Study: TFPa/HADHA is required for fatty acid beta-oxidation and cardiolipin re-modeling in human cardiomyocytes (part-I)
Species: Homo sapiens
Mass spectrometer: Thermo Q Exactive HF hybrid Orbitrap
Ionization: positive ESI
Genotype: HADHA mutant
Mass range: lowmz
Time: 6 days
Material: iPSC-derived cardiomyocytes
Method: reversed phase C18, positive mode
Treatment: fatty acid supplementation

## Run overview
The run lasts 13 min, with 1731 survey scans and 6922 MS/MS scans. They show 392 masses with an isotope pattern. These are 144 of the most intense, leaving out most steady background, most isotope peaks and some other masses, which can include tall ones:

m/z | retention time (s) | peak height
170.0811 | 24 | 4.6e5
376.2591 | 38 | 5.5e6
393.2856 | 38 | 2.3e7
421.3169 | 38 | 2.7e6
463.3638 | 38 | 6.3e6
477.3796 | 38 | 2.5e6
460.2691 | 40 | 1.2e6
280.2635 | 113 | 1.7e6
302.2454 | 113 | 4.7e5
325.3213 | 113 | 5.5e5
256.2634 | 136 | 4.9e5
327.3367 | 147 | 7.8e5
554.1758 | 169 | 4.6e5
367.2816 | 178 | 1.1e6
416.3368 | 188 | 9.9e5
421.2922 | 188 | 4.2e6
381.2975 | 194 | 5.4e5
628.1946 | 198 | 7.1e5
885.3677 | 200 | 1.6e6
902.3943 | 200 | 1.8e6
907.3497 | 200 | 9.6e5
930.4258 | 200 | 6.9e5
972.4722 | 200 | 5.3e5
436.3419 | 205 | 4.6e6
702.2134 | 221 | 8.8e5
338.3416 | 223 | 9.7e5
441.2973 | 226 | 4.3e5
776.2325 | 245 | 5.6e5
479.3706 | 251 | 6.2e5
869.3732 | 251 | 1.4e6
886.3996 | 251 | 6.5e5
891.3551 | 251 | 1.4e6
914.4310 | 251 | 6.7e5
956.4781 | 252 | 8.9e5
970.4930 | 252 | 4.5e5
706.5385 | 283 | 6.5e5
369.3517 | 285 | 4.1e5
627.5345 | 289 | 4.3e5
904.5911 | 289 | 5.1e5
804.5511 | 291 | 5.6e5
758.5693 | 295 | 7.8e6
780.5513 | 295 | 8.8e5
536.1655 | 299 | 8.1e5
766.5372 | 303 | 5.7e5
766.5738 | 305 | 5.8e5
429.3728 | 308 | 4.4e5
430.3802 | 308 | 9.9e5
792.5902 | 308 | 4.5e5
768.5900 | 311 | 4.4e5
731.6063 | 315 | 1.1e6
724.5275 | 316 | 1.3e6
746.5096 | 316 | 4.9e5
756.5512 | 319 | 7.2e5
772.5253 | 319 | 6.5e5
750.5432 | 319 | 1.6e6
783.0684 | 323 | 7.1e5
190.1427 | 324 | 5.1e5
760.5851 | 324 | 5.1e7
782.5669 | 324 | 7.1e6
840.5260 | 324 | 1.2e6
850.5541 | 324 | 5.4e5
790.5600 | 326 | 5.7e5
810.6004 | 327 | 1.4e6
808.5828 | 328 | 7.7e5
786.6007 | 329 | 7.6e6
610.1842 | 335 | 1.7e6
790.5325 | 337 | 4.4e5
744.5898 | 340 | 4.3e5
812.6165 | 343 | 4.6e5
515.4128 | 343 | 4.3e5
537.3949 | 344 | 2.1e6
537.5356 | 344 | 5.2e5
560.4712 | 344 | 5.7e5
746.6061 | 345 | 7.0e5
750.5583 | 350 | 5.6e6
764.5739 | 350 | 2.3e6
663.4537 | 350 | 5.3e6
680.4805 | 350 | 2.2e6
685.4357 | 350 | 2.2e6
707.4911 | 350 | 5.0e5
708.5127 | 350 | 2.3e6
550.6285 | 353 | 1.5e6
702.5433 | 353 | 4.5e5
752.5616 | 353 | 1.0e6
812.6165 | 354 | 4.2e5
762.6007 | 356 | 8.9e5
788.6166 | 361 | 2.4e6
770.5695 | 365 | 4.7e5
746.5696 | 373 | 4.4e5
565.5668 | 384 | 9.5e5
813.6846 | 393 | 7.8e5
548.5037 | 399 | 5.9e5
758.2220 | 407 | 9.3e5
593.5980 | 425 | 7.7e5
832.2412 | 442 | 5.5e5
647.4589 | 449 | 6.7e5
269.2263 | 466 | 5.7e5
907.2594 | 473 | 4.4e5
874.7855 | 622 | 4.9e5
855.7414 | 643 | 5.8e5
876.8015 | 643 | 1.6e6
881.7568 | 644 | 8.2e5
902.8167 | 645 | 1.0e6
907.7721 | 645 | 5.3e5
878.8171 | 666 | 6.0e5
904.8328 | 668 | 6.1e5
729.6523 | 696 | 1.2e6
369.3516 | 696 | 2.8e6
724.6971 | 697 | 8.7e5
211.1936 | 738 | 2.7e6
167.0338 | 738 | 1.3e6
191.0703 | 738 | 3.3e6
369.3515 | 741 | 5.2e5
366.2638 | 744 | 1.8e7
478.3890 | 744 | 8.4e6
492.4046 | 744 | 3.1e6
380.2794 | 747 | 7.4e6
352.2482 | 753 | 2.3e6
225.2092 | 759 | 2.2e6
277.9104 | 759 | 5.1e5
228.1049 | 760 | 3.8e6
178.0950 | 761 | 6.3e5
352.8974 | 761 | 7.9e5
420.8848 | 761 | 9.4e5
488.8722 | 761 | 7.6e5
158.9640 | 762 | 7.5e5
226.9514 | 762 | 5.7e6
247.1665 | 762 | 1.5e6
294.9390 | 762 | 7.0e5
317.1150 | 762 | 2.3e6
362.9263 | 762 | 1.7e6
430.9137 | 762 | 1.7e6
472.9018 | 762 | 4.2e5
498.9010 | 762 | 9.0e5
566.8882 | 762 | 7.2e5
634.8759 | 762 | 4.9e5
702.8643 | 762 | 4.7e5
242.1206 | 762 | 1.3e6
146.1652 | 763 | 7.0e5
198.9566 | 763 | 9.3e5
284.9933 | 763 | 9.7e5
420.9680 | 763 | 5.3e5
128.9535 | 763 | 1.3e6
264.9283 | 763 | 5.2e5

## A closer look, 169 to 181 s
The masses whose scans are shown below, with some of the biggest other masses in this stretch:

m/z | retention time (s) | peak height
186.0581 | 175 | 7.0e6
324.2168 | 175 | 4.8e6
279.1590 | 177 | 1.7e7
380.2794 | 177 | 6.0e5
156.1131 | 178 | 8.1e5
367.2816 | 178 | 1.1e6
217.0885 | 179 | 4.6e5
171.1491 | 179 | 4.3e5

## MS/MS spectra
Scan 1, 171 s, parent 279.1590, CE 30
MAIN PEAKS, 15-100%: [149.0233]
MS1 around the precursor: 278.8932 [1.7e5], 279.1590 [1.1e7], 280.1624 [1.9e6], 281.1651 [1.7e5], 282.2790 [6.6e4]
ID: [M+H]+ of C16H22O4; a weak lead is Dibutyl phthalate, CCCCOC(=O)c1ccccc1C(=O)OCCCC or something close to it. Confidence 0.52.
Structure candidates for C16H22O4 [M+H]+, most likely first:
Dibutyl phthalate, CCCCOC(=O)c1ccccc1C(=O)OCCCC, p=0.48
Diisobutyl phthalate, CC(C)COC(=O)c1ccccc1C(=O)OCC(C)C, p=0.05
Butyl isobutyl phthalate, CCCCOC(=O)c1ccccc1C(=O)OCC(C)C, p=0.04
something else, p=0.43
Peak formulas, by exact mass:
149.0233 C8H5O3+

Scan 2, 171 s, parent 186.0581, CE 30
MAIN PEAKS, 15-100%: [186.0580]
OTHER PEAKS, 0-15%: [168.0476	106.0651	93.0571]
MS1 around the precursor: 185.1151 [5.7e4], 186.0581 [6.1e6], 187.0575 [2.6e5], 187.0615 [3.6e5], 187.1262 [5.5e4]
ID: Tentative composition C8H12NO2S+. The call may need more than this one scan. Confidence 0.82.
Peak formulas, by exact mass:
93.0571 C6H7N+•
106.0651 C7H8N+
168.0476 C8H10NOS+
186.0580 C8H12NO2S+ (precursor)

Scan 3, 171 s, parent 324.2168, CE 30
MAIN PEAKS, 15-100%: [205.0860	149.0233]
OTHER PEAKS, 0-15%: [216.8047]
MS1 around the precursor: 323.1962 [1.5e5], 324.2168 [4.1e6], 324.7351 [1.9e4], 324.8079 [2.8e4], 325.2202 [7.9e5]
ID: C18H30NO4+; most likely C18H26O4 as [M+NH4]+. No structure assigned. Confidence 0.97. Class: Benzene and substituted derivatives.
Structure candidates for C18H26O4 [M+NH4]+, most likely first:
1-O-butyl 2-O-hexyl benzene-1,2-dicarboxylate, CCCCCCOC(=O)c1ccccc1C(=O)OCCCC, p=0.12
something else, p=0.88
Peak formulas, by exact mass:
149.0233 C8H5O3+

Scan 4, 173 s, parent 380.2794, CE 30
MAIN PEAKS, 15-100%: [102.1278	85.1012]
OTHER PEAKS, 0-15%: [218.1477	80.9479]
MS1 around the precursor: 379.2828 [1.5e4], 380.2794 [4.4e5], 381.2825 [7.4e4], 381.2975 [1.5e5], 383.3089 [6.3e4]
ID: Tentative composition C22H38NO4+. Confidence 0.82.
Peak formulas, by exact mass:
85.1012 C6H13+
102.1278 C6H16N+

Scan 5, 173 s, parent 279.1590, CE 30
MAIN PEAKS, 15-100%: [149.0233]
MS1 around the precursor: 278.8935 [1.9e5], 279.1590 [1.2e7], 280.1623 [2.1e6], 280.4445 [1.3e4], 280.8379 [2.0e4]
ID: C16H23O4+; most likely C16H22O4 as [M+H]+. No structure assigned. Confidence 0.77.
Structure candidates for C16H22O4 [M+H]+, most likely first:
Dibutyl phthalate, CCCCOC(=O)c1ccccc1C(=O)OCCCC, p=0.41
Diisobutyl phthalate, CC(C)COC(=O)c1ccccc1C(=O)OCC(C)C, p=0.03
Octyl hydrogen phthalate, CCCCCCCCOC(=O)c1ccccc1C(=O)O, p=0.03
something else, p=0.53
Peak formulas, by exact mass:
149.0233 C8H5O3+

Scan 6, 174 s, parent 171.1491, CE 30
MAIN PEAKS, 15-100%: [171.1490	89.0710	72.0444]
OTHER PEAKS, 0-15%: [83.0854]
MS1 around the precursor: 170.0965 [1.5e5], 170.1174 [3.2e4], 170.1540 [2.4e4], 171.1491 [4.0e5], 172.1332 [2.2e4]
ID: C9H19N2O+; most likely C9H18N2O as [M+H]+. No structure assigned. Confidence 0.90.
Structure candidates for C9H18N2O [M+H]+, most likely first:
3-Cyclohexyl-1,1-dimethylurea, CN(C)C(=O)NC1CCCCC1, p=0.23
something else, p=0.77
Peak formulas, by exact mass:
72.0444 C3H6NO+
83.0854 C6H11+
89.0710 C3H9N2O+
171.1490 C9H19N2O+ (precursor)

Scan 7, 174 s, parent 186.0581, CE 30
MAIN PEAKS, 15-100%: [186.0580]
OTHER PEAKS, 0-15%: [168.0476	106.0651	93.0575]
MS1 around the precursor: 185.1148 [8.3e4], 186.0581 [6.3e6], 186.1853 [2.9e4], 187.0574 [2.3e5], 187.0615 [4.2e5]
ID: Tentative composition C8H12NO2S+. The call may need more than this one scan. Confidence 0.73.
Peak formulas, by exact mass:
93.0575 C6H7N+•
106.0651 C7H8N+
168.0476 C8H10NOS+
186.0580 C8H12NO2S+ (precursor)

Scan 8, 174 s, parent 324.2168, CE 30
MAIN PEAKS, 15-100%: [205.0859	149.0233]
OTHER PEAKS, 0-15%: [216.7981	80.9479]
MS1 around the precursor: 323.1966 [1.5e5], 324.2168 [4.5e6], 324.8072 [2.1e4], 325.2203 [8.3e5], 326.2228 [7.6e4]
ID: C18H30NO4+; most likely C18H26O4 as [M+NH4]+. No structure assigned. Confidence 0.98.
Structure candidates for C18H26O4 [M+NH4]+, most likely first:
1-O-butyl 2-O-hexyl benzene-1,2-dicarboxylate, CCCCCCOC(=O)c1ccccc1C(=O)OCCCC, p=0.12
something else, p=0.88
Peak formulas, by exact mass:
149.0233 C8H5O3+

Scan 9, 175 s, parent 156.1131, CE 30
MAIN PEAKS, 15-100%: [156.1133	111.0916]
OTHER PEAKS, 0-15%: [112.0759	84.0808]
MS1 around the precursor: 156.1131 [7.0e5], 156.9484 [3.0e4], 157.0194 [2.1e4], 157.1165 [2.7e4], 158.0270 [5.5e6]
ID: C7H14N3O+; most likely C7H13N3O as [M+H]+. No structure assigned. Confidence 0.71.
Peak formulas, by exact mass:
84.0808 C5H10N+
111.0916 C6H11N2+
112.0759 C6H10NO+
156.1133 C7H14N3O+ (precursor)

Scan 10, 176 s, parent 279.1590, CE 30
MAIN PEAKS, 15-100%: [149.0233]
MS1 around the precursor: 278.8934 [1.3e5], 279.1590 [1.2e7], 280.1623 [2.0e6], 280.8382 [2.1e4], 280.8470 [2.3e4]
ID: [M+H]+ of C16H22O4; a weak lead is Dibutyl phthalate, CCCCOC(=O)c1ccccc1C(=O)OCCCC or something close to it. Confidence 0.61. Class: Benzene and substituted derivatives.
Structure candidates for C16H22O4 [M+H]+, most likely first:
Dibutyl phthalate, CCCCOC(=O)c1ccccc1C(=O)OCCCC, p=0.47
Diisobutyl phthalate, CC(C)COC(=O)c1ccccc1C(=O)OCC(C)C, p=0.06
Octyl hydrogen phthalate, CCCCCCCCOC(=O)c1ccccc1C(=O)O, p=0.05
something else, p=0.42
Peak formulas, by exact mass:
149.0233 C8H5O3+

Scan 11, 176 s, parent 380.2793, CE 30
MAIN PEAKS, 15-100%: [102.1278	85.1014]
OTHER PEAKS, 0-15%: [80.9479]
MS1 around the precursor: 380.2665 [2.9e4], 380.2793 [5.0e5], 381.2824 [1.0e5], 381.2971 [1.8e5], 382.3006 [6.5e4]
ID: Tentative composition C22H38NO4+. Confidence 0.82.
Peak formulas, by exact mass:
85.1014 C6H13+
102.1278 C6H16N+

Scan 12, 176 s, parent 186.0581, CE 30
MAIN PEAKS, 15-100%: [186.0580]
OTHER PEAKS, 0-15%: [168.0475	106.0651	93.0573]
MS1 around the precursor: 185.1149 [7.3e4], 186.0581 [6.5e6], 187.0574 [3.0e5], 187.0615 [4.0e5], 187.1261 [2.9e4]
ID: Tentative composition C8H12NO2S+. The call may need more than this one scan. Confidence 0.73.
Peak formulas, by exact mass:
93.0573 C6H7N+•
106.0651 C7H8N+
168.0475 C8H10NOS+
186.0580 C8H12NO2S+ (precursor)

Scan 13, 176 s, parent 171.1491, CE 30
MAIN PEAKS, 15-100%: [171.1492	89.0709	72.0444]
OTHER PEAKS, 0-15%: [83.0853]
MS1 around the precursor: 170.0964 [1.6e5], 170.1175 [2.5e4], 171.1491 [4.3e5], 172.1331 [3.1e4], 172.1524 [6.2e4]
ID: C9H19N2O+; most likely C9H18N2O as [M+H]+. No structure assigned. Confidence 0.90.
Structure candidates for C9H18N2O [M+H]+, most likely first:
3-Cyclohexyl-1,1-dimethylurea, CN(C)C(=O)NC1CCCCC1, p=0.23
something else, p=0.77
Peak formulas, by exact mass:
72.0444 C3H6NO+
83.0853 C6H11+
89.0709 C3H9N2O+
171.1492 C9H19N2O+ (precursor)

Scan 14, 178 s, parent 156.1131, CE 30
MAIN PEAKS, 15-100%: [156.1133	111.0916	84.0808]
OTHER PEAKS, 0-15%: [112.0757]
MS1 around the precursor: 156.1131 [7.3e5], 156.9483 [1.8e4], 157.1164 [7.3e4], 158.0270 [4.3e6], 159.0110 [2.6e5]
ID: C7H14N3O+; most likely C7H13N3O as [M+H]+. No structure assigned. Confidence 0.71.
Peak formulas, by exact mass:
84.0808 C5H10N+
111.0916 C6H11N2+
112.0757 C6H10NO+
156.1133 C7H14N3O+ (precursor)

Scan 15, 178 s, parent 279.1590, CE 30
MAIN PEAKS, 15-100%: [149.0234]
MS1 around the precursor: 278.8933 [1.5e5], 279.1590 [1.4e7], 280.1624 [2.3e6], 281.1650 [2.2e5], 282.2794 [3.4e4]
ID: [M+H]+ of C16H22O4; a weak lead is Dibutyl phthalate, CCCCOC(=O)c1ccccc1C(=O)OCCCC or something close to it. Confidence 0.59.
Structure candidates for C16H22O4 [M+H]+, most likely first:
Dibutyl phthalate, CCCCOC(=O)c1ccccc1C(=O)OCCCC, p=0.47
Octyl hydrogen phthalate, CCCCCCCCOC(=O)c1ccccc1C(=O)O, p=0.05
Diisobutyl phthalate, CC(C)COC(=O)c1ccccc1C(=O)OCC(C)C, p=0.05
something else, p=0.43
Peak formulas, by exact mass:
149.0234 C8H5O3+

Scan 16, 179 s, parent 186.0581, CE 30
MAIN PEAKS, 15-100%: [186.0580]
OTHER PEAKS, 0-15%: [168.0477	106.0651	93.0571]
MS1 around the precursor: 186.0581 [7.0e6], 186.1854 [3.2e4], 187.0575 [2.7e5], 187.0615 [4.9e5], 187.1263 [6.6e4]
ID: Tentative composition C8H12NO2S+. The call may need more than this one scan. Confidence 0.77.
Peak formulas, by exact mass:
93.0571 C6H7N+•
106.0651 C7H8N+
168.0477 C8H10NOS+
186.0580 C8H12NO2S+ (precursor)

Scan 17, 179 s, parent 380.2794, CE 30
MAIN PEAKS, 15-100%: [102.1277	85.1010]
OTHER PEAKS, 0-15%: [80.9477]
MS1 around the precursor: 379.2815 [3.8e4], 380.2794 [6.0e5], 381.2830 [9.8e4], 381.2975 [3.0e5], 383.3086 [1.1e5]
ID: Tentative composition C22H38NO4+. Confidence 0.82.
Peak formulas, by exact mass:
85.1010 C6H13+
102.1277 C6H16N+

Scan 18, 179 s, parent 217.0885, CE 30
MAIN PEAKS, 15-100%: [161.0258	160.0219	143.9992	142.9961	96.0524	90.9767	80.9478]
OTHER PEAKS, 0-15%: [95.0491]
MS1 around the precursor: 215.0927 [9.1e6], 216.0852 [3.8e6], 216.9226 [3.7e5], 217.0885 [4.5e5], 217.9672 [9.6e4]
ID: Neutral losses: C4H8 to 161.0258. Low-mass fragments fit 95.0491 C6H7O+. Formula: undetermined. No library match.

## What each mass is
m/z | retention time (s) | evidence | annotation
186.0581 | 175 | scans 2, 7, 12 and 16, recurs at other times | tentatively C8H12NO2S+ (perhaps background, or a peak's tail)
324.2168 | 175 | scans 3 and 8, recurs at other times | probably C18H26O4 [M+NH4]+ (perhaps background, or a peak's tail)
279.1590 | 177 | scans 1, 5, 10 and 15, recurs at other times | tentatively Dibutyl phthalate or an isomer, C16H22O4 [M+H]+, usually a lab contaminant (perhaps background, or a peak's tail)
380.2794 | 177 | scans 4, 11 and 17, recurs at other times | tentatively C22H38NO4+ (perhaps background, or a peak's tail)
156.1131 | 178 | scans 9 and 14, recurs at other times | probably C7H13N3O [M+H]+ (perhaps background, or a peak's tail)
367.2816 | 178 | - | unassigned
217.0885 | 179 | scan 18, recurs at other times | unassigned (perhaps background, or a peak's tail)
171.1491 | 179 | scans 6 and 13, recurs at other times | probably C9H18N2O [M+H]+ (perhaps background, or a peak's tail)